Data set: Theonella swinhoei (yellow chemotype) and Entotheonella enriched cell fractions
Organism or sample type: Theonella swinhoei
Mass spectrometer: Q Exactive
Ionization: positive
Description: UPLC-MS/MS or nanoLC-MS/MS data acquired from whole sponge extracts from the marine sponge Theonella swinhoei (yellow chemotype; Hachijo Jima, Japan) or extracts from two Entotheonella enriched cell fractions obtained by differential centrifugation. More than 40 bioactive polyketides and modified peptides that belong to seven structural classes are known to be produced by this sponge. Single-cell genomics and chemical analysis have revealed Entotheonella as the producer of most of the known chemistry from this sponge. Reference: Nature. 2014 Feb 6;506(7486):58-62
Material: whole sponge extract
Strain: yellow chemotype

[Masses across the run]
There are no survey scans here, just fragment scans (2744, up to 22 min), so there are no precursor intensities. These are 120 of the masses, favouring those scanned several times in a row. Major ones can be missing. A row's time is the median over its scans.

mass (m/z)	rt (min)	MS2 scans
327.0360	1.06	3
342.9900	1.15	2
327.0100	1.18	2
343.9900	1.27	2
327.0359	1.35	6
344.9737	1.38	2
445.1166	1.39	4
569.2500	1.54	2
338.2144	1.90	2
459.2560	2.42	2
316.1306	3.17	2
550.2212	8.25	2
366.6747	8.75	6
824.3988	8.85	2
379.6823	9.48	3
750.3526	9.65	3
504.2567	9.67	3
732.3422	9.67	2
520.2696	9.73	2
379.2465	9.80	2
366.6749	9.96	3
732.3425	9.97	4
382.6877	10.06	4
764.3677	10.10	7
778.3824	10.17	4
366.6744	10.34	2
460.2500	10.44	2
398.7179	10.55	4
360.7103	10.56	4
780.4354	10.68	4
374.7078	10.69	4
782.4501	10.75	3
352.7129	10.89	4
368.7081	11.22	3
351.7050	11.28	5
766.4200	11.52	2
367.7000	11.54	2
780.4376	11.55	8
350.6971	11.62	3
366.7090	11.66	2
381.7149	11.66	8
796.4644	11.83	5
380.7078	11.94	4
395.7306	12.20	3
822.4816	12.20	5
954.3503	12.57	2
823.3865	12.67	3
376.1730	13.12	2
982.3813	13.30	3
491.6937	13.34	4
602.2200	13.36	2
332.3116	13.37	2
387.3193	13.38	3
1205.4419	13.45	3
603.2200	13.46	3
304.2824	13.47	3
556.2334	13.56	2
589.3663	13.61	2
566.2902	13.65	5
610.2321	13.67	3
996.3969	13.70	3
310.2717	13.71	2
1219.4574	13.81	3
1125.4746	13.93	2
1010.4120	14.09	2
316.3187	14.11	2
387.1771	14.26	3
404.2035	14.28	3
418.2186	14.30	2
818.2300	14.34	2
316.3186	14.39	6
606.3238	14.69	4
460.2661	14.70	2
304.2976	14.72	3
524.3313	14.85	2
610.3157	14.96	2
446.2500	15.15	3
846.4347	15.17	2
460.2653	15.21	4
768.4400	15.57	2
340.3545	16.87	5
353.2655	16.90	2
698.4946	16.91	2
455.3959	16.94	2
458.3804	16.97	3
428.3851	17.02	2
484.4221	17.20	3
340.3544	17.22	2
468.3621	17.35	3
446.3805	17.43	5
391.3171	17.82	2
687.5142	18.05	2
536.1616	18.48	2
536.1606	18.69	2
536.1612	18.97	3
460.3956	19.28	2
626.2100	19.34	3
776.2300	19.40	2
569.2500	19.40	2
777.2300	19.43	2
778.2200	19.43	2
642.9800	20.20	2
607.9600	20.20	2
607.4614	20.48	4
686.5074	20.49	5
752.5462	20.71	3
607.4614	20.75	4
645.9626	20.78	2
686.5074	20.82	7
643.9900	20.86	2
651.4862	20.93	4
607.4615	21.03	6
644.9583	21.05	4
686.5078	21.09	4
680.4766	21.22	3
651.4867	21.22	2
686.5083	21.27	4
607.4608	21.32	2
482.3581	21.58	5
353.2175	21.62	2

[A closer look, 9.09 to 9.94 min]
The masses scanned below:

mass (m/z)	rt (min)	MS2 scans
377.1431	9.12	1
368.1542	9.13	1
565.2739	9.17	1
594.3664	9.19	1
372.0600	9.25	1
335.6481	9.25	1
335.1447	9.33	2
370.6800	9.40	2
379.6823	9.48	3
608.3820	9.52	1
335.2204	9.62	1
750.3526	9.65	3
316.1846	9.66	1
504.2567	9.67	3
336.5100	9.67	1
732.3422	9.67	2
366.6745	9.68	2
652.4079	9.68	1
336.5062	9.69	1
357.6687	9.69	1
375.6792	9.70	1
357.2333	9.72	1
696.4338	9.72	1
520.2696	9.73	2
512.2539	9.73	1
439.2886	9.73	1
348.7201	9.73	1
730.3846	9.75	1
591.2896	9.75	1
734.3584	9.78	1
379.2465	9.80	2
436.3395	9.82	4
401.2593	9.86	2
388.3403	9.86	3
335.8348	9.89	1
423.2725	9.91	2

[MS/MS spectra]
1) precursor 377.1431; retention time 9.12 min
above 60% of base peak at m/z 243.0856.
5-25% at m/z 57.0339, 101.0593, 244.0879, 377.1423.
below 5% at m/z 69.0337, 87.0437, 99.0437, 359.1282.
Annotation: [M+H]+ of C17H20N4O6. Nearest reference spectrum Riboflavin, c1(=O)[nH]c(=O)nc2n(CC(O)C(O)C(O)CO)c3cc(C)c(C)cc3nc1-2; the fit is partial, so an isomer is as likely. (Organoheterocyclic compounds > Pteridines and derivatives).
Assigned peaks:
- 377.1423 C17H21N4O6+ (precursor)
- 99.0437 C5H7O2+
- 69.0337 C4H5O+
- 57.0339 C3H5O+

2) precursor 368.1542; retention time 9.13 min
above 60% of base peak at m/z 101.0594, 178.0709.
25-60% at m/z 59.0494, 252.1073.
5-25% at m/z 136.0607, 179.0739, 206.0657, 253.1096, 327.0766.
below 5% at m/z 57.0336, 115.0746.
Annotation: By mass alone: 101.0594 C5H9O2+, 59.0494 C3H7O+. Formula: undetermined. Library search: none.

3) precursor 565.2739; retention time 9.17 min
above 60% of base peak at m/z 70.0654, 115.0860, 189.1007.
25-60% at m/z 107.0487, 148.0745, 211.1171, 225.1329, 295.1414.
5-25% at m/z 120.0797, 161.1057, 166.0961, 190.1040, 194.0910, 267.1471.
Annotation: [M+H]+ of C29H36N6O6; a weak lead is NC(=O)C1CCCN1C(=O)C(CNC(=O)CC1NC(Cc2ccccc2)C(=O)NC1Cc1ccc(O)cc1)NC=O or something close to it. Class: Carboxylic acids and derivatives.
Assigned peaks:
- 295.1414 C16H17N5O+•
- 267.1471 C17H19N2O+
- 194.0910 C9H12N3O2+
- 189.1007 C11H13N2O+
- 166.0961 C8H12N3O+
- 161.1057 C10H13N2+
- 148.0745 C9H10NO+
- 120.0797 C8H10N+
- 115.0860 C5H11N2O+
- 107.0487 C7H7O+
- 70.0654 C4H8N+
Candidates for C29H36N6O6 [M+H]+, with the chance of each:
- NC(=O)C1CCCN1C(=O)C(CNC(=O)CC1NC(Cc2ccccc2)C(=O)NC1Cc1ccc(O)cc1)NC=O (0.35)
- NC(=O)C1CCCN1C(=O)C(CNC(=O)C=CC(Cc1ccc(O)cc1)NC(=O)C(N)Cc1ccccc1)NC=O (0.11)
- NCC(NC=O)C(=O)NC(Cc1ccccc1)C(=O)NC(C=CC(=O)N1CCCC1C(N)=O)Cc1ccc(O)cc1 (0.07)
- something else (0.47)

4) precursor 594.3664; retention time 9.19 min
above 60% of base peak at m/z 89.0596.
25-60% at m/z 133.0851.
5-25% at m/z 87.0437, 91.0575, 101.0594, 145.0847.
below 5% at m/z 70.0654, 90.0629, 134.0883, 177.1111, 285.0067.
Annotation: C25H56NO14+; most likely C25H52O14 as [M+NH4]+. No structure assigned. Class: Glycerolipids.
Assigned peaks:
- 177.1111 C8H17O4+
- 145.0847 C7H13O3+
- 133.0851 C6H13O3+
- 101.0594 C5H9O2+
- 89.0596 C4H9O2+
- 87.0437 C4H7O2+
Candidates for C25H52O14 [M+NH4]+, with the chance of each:
- OCCOCCOCCOCCOCCOCCOCC(O)COCCOCCOCCOCCOCCO (in silico) (0.07)
- OCCOCCOCCOCCOCCOCCOCCOCCOCCOCCOCCOCC(O)CO (in silico) (0.05)
- COC(O)COCCOCCOCCOCCOCCOCCOCCOCCOCCOCCOCCO (0.04)
- OCCOCCOCCOCCOCCOCCOCCOCC(O)COCCOCCOCCOCCO (in silico) (0.03)
- something else (0.81)

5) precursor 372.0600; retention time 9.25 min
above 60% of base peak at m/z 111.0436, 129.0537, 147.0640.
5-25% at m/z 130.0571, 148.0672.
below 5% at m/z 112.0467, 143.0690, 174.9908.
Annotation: By mass alone: 129.0537 C6H9O3+, 111.0436 C6H7O2+. Formula: undetermined. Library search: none.

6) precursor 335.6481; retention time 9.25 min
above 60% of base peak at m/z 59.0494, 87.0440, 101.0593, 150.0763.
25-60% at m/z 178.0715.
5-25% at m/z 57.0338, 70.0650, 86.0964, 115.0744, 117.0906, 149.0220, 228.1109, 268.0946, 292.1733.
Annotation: By mass alone: 117.0906 C6H13O2+, 115.0744 C6H11O2+, 101.0593 C5H9O2+, 87.0440 C4H7O2+, 86.0964 C5H12N+, 70.0650 C4H8N+, 59.0494 C3H7O+, 57.0338 C3H5O+. Formula: undetermined. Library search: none.

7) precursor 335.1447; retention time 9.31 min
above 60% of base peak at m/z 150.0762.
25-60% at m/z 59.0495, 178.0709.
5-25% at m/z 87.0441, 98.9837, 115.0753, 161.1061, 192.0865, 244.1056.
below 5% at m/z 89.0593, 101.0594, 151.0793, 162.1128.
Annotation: By mass alone: 161.1061 C10H13N2+, 115.0753 C6H11O2+, 87.0441 C4H7O2+, 59.0495 C3H7O+. Formula: undetermined. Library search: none.

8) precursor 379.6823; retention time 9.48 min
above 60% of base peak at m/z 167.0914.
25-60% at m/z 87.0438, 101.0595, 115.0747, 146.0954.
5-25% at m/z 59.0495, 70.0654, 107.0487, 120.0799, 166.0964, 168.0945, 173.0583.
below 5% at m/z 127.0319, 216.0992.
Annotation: By mass alone: 166.0964 C8H12N3O+, 146.0954 C10H12N+, 120.0799 C8H10N+, 115.0747 C6H11O2+, 107.0487 C7H7O+, 101.0595 C5H9O2+, 87.0438 C4H7O2+, 70.0654 C4H8N+. Formula: undetermined. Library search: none.

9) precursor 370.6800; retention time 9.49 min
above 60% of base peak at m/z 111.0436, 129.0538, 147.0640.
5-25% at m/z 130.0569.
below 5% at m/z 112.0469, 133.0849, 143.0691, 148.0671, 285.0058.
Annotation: By mass alone: 129.0538 C6H9O3+, 111.0436 C6H7O2+. Formula: undetermined. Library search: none.

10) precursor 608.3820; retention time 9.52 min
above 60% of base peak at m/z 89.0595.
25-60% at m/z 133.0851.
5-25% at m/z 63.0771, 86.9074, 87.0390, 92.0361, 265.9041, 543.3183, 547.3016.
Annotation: By mass alone: 133.0851 C6H13O3+, 89.0595 C4H9O2+. Formula: undetermined. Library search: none.

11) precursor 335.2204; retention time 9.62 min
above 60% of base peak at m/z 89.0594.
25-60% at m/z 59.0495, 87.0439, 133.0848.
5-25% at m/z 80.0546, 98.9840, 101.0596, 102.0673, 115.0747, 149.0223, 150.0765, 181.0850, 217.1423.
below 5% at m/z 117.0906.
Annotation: Best ion formula, uncertain: C20H31O4+.
Assigned peaks:
- 217.1423 C11H21O4+
- 181.0850 C10H13O3+
- 149.0223 C8H5O3+
- 117.0906 C6H13O2+
- 115.0747 C6H11O2+
- 101.0596 C5H9O2+
- 87.0439 C4H7O2+
- 59.0495 C3H7O+
Candidates for C20H30O4 [M+H]+, with the chance of each:
- Prostaglandin J2, CCCCCC(O)C=CC1C(=O)C=CC1CC=CCCCC(=O)O (0.18)
- something else (0.82)

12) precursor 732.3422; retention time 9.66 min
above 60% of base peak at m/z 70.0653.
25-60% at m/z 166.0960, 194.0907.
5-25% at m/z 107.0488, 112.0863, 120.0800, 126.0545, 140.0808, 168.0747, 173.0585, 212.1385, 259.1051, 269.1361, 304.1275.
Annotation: [M+H]+ of C36H45N9O8; a weak lead is cyclotheonamide A, N=C(N)NCCCC1NC(=O)C2CCCN2C(=O)C(NC=O)CNC(=O)C=CC(Cc2ccc(O)cc2)NC(=O)C(Cc2ccccc2)NC(=O)C1=O or something close to it. Class: Carboxylic acids and derivatives.
Assigned peaks:
- 304.1275 C15H18N3O4+
- 269.1361 C14H21O5+
- 259.1051 C12H13N5O2+•
- 212.1385 C10H18N3O2+
- 194.0907 C9H12N3O2+
- 173.0585 C11H9O2+
- 166.0960 C8H12N3O+
- 140.0808 C6H10N3O+
- 126.0545 C6H8NO2+
- 120.0800 C8H10N+
- 112.0863 C5H10N3+
- 107.0488 C7H7O+
- 70.0653 C4H8N+
Candidates for C36H45N9O8 [M+H]+, with the chance of each:
- cyclotheonamide A, N=C(N)NCCCC1NC(=O)C2CCCN2C(=O)C(NC=O)CNC(=O)C=CC(Cc2ccc(O)cc2)NC(=O)C(Cc2ccccc2)NC(=O)C1=O (0.42)
- N=C(N)N1CCCC2NC(=O)C3CCCN3C(=O)C(NC=O)CNC(=O)C=CC(Cc3ccc(O)cc3)NC(=O)C(Cc3ccccc3)NC(=O)C21O (0.05)
- NC1=NC(=O)C2(O)C(NC(=O)C3CCCN3C(=O)C(CNC(=O)CC3NC(Cc4ccccc4)C(=O)NC3Cc3ccc(O)cc3)NC=O)CCCN12 (0.03)
- NC1=NC(=O)C2(O)C(NC(=O)C3CCCN3C(=O)C(CNC(=O)C=CC(Cc3ccc(O)cc3)NC(=O)C(N)Cc3ccccc3)NC=O)CCCN12 (0.03)
- something else (0.47)

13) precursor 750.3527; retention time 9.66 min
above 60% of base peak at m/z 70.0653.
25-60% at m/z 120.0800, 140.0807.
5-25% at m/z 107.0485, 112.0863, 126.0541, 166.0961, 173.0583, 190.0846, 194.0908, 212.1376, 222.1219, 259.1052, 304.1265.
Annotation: Best ion formula, uncertain: C36H48N9O9+.
Assigned peaks:
- 259.1052 C12H13N5O2+•
- 222.1219 C11H16N3O2+
- 212.1376 C10H18N3O2+
- 194.0908 C9H12N3O2+
- 190.0846 C11H12NO2+
- 173.0583 C11H9O2+
- 166.0961 C8H12N3O+
- 140.0807 C6H10N3O+
- 126.0541 C6H8NO2+
- 120.0800 C8H10N+
- 112.0863 C5H10N3+
- 107.0485 C7H7O+
- 70.0653 C4H8N+

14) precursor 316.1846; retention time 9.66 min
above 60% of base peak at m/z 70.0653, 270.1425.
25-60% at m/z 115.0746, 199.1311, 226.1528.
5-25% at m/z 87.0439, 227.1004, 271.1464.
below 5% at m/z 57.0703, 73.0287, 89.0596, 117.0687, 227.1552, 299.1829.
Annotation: Formula candidates: C14H26N3O5+ 0.70. The first would be C14H25N3O5 as [M+H]+. If C14H26N3O5+: assigned ions: 270.1425 C12H20N3O4+, 199.1311 C11H19O3+, 117.0687 C9H9+, 115.0746 C6H11O2+, 87.0439 C4H7O2+, 73.0287 C3H5O2+, 70.0653 C4H8N+. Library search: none.

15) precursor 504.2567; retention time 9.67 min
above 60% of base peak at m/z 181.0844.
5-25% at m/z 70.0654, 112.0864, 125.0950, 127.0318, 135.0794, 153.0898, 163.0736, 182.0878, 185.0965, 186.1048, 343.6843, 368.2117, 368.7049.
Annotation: By mass alone: 135.0794 C9H11O+, 112.0864 C5H10N3+, 70.0654 C4H8N+. Formula: undetermined. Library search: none.

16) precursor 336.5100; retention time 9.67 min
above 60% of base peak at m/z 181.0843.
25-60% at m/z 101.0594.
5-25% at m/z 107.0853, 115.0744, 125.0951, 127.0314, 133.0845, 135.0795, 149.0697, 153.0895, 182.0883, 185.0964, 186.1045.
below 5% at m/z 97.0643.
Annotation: By mass alone: 135.0795 C9H11O+, 125.0951 C8H13O+, 107.0853 C8H11+, 101.0594 C5H9O2+. Formula: undetermined. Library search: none.

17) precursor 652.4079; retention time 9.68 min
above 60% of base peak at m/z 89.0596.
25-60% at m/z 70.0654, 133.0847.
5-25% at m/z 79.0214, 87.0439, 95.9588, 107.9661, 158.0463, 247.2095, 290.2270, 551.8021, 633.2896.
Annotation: Best ion formula, uncertain: C28H62NO15+. Class: Organooxygen compounds.
Assigned peaks:
- 133.0847 C6H13O3+
- 89.0596 C4H9O2+
- 87.0439 C4H7O2+

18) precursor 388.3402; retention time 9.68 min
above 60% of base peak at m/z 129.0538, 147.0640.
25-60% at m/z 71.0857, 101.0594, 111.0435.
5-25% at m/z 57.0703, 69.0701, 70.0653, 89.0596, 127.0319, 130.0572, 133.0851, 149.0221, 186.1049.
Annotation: C22H46NO4+; most likely C22H42O4 as [M+NH4]+. No structure assigned.
Assigned peaks:
- 147.0640 C6H11O4+
- 129.0538 C6H9O3+
- 111.0435 C6H7O2+
- 101.0594 C5H9O2+
- 71.0857 C5H11+
- 69.0701 C5H9+
- 57.0703 C4H9+
Candidates for C22H42O4 [M+NH4]+, with the chance of each:
- Di(2-ethylhexyl) adipate, CCCCC(CC)COC(=O)CCCCC(=O)OCC(CC)CCCC (0.22)
- 6-hexadecan-7-yloxy-6-oxohexanoic acid, CCCCCCCCCC(CCCCCC)OC(=O)CCCCC(=O)O (0.04)
- dioctan-2-yl hexanedioate, CCCCCCC(C)OC(=O)CCCCC(=O)OC(C)CCCCCC (0.04)
- something else (0.70)

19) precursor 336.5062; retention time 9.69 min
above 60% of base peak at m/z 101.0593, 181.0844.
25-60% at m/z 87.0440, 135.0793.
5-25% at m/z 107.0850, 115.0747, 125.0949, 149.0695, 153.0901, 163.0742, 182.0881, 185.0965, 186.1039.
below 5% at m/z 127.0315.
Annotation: By mass alone: 115.0747 C6H11O2+, 107.0850 C8H11+, 101.0593 C5H9O2+, 87.0440 C4H7O2+. Formula: undetermined. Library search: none.

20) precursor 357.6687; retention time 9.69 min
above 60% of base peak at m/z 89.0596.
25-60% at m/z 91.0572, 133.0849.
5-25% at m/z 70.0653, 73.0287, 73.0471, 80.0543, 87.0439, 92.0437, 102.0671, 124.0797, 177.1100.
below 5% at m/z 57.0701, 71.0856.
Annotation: By mass alone: 89.0596 C4H9O2+, 87.0439 C4H7O2+, 70.0653 C4H8N+. Formula: undetermined. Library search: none.

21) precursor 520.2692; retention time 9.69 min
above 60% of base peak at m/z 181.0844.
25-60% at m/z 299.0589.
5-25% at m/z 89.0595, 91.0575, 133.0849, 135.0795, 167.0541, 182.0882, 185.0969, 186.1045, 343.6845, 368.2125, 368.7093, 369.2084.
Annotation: By mass alone: 135.0795 C9H11O+, 133.0849 C6H13O3+, 89.0595 C4H9O2+. Formula: undetermined. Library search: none.

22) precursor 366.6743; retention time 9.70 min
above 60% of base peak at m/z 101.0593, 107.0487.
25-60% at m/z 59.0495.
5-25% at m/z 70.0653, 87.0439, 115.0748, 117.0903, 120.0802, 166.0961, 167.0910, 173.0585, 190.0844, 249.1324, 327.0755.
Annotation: By mass alone: 166.0961 C8H12N3O+, 120.0802 C8H10N+, 117.0903 C6H13O2+, 115.0748 C6H11O2+, 107.0487 C7H7O+, 101.0593 C5H9O2+, 87.0439 C4H7O2+, 70.0653 C4H8N+, 59.0495 C3H7O+. Formula: undetermined. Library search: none.

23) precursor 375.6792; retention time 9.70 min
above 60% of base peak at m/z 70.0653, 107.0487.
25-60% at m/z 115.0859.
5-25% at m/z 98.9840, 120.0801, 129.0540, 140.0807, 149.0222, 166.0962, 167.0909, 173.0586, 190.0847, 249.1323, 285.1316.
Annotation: By mass alone: 166.0962 C8H12N3O+, 140.0807 C6H10N3O+, 129.0540 C6H9O3+, 120.0801 C8H10N+, 115.0859 C5H11N2O+, 107.0487 C7H7O+, 70.0653 C4H8N+. Formula: undetermined. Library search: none.

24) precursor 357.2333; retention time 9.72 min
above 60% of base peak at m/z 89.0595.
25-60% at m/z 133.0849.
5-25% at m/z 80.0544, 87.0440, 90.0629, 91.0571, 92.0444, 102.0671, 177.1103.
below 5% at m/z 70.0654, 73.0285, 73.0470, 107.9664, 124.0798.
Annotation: By mass alone: 133.0849 C6H13O3+, 89.0595 C4H9O2+, 87.0440 C4H7O2+. Formula: undetermined. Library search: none.

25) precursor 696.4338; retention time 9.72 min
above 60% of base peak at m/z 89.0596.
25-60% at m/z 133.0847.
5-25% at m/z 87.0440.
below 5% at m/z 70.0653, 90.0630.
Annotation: Likely HO-PEG15-OH, OCCOCCOCCOCCOCCOCCOCCOCCOCCOCCOCCOCCOCCOCCOCCO (C30H62O16, [M+NH4]+). Class: Organooxygen compounds.
Assigned peaks:
- 133.0847 C6H13O3+ from *CCOCCOCCO
- 89.0596 C4H9O2+ from *CCOCCO
- 87.0440 C4H7O2+
Candidates for C30H62O16 [M+NH4]+, with the chance of each:
- HO-PEG15-OH, OCCOCCOCCOCCOCCOCCOCCOCCOCCOCCOCCOCCOCCOCCOCCO (0.87)
- something else (0.13)

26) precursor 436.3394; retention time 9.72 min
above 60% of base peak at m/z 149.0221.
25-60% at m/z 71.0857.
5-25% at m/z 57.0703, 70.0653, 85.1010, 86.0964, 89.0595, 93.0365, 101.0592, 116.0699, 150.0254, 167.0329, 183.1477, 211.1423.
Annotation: C26H46NO4+; most likely C26H42O4 as [M+NH4]+. No structure assigned. Class: Benzene and substituted derivatives.
Assigned peaks:
- 167.0329 C8H7O4+
- 149.0221 C8H5O3+
- 101.0592 C5H9O2+
- 85.1010 C6H13+
- 71.0857 C5H11+
- 57.0703 C4H9+

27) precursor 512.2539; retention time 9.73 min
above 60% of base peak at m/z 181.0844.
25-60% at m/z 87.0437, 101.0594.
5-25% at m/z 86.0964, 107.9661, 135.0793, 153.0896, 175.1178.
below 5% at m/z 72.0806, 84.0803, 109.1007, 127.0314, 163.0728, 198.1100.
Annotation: By mass alone: 101.0594 C5H9O2+, 87.0437 C4H7O2+, 86.0964 C5H12N+. Formula: undetermined. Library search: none.

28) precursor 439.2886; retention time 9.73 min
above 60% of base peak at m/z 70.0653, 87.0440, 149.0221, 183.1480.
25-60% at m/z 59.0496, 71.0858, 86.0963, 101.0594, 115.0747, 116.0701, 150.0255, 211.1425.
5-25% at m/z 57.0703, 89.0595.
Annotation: By mass alone: 116.0701 C5H10NO2+, 115.0747 C6H11O2+, 101.0594 C5H9O2+, 89.0595 C4H9O2+, 87.0440 C4H7O2+, 86.0963 C5H12N+, 70.0653 C4H8N+. Formula: undetermined. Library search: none.

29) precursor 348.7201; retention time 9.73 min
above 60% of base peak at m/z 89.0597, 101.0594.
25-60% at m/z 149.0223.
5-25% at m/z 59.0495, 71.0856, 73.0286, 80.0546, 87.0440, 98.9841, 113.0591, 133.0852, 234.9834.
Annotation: By mass alone: 133.0852 C6H13O3+, 113.0591 C6H9O2+, 101.0594 C5H9O2+, 89.0597 C4H9O2+, 87.0440 C4H7O2+, 73.0286 C3H5O2+, 71.0856 C5H11+. Formula: undetermined. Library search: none.

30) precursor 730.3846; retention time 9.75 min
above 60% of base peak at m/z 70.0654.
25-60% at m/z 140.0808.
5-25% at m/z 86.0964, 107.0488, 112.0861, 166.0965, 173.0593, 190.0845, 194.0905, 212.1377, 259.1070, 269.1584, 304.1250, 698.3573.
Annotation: By mass alone: 166.0965 C8H12N3O+, 140.0808 C6H10N3O+, 112.0861 C5H10N3+, 107.0488 C7H7O+, 86.0964 C5H12N+, 70.0654 C4H8N+. Formula: undetermined. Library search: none.

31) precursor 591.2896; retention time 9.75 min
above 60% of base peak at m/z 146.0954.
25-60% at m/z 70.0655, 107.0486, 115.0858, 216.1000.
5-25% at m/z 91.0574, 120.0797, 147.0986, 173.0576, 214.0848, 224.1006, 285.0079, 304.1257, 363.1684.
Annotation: By mass alone: 146.0954 C10H12N+, 120.0797 C8H10N+, 115.0858 C5H11N2O+, 107.0486 C7H7O+. Formula: undetermined. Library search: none.

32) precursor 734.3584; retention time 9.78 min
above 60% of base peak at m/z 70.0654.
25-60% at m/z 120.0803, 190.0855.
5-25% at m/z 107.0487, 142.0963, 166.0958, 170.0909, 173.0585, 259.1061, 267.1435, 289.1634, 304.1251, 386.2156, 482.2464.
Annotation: By mass alone: 170.0909 C7H12N3O2+, 142.0963 C6H12N3O+, 120.0803 C8H10N+, 107.0487 C7H7O+, 70.0654 C4H8N+. Formula: undetermined. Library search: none.

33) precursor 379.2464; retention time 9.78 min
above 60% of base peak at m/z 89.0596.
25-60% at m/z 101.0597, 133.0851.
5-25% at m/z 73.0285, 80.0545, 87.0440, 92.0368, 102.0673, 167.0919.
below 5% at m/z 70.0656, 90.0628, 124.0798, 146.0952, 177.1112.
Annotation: By mass alone: 167.0919 C7H11N4O+, 133.0851 C6H13O3+, 101.0597 C5H9O2+, 89.0596 C4H9O2+, 87.0440 C4H7O2+, 73.0285 C3H5O2+. Formula candidates: C22H35O5+ 0.25. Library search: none.

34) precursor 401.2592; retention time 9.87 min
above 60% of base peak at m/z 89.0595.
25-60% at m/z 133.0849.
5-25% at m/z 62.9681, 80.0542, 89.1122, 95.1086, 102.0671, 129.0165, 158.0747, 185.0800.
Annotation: By mass alone: 133.0849 C6H13O3+, 89.0595 C4H9O2+. Formula: undetermined. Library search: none.

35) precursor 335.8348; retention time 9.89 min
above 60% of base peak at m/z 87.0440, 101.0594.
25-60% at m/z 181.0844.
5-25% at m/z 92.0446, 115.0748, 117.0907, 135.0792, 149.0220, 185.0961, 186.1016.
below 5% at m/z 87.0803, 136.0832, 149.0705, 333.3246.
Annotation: By mass alone: 117.0907 C6H13O2+, 115.0748 C6H11O2+, 101.0594 C5H9O2+, 87.0440 C4H7O2+. Formula: undetermined. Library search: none.

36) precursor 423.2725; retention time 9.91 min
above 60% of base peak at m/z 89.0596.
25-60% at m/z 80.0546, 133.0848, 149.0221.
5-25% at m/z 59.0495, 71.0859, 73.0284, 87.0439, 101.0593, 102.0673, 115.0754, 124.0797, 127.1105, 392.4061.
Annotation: By mass alone: 115.0754 C6H11O2+, 101.0593 C5H9O2+, 89.0596 C4H9O2+, 87.0439 C4H7O2+, 73.0284 C3H5O2+. Formula candidates: C24H39O6+ 0.26. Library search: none.

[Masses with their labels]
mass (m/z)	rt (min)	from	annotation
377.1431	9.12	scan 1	tentatively Riboflavin or an isomer, C17H20N4O6 [M+H]+
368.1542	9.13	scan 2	unknown
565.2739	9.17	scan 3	tentatively NC(=O)C1CCCN1C(=O)C(CNC(=O)CC1NC(Cc2ccccc2)C(=O)NC1Cc1ccc(O)cc1)NC=O or an isomer, C29H36N6O6 [M+H]+
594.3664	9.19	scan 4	probably C25H52O14 [M+NH4]+
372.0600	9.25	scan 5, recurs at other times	unknown (perhaps background, or a peak's tail)
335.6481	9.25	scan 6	unknown
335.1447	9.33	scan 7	unknown
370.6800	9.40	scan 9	unknown
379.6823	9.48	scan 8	unknown
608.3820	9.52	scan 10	unknown
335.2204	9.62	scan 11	tentatively C20H31O4+, in a PEG-type series, so probably a contaminant
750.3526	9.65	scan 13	tentatively C36H48N9O9+
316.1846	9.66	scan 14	unknown
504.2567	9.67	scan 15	unknown
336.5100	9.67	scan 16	unknown
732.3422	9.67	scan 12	tentatively cyclotheonamide A or an isomer, C36H45N9O8 [M+H]+
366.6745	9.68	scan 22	unknown
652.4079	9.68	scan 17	tentatively C28H62NO15+
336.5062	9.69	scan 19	unknown
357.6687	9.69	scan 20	unknown
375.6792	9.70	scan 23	unknown
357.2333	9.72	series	probably an ethoxylated polymer, one of a series 44.026 Da apart in neutral mass
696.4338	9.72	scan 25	likely HO-PEG15-OH, C30H62O16 [M+NH4]+, usually a lab contaminant
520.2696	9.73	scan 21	unknown
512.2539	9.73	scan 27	unknown
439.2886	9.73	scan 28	unknown
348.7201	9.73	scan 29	unknown
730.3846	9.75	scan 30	unknown
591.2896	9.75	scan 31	unknown
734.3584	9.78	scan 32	unknown
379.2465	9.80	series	probably an ethoxylated polymer, one of a series 44.026 Da apart in neutral mass
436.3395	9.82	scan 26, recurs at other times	probably C26H42O4 [M+NH4]+ (perhaps background, or a peak's tail)
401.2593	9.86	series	probably an ethoxylated polymer, one of a series 44.026 Da apart in neutral mass
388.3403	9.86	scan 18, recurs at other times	probably C22H42O4 [M+NH4]+ (perhaps background, or a peak's tail)
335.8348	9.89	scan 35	unknown
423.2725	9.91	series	probably an ethoxylated polymer, one of a series 44.026 Da apart in neutral mass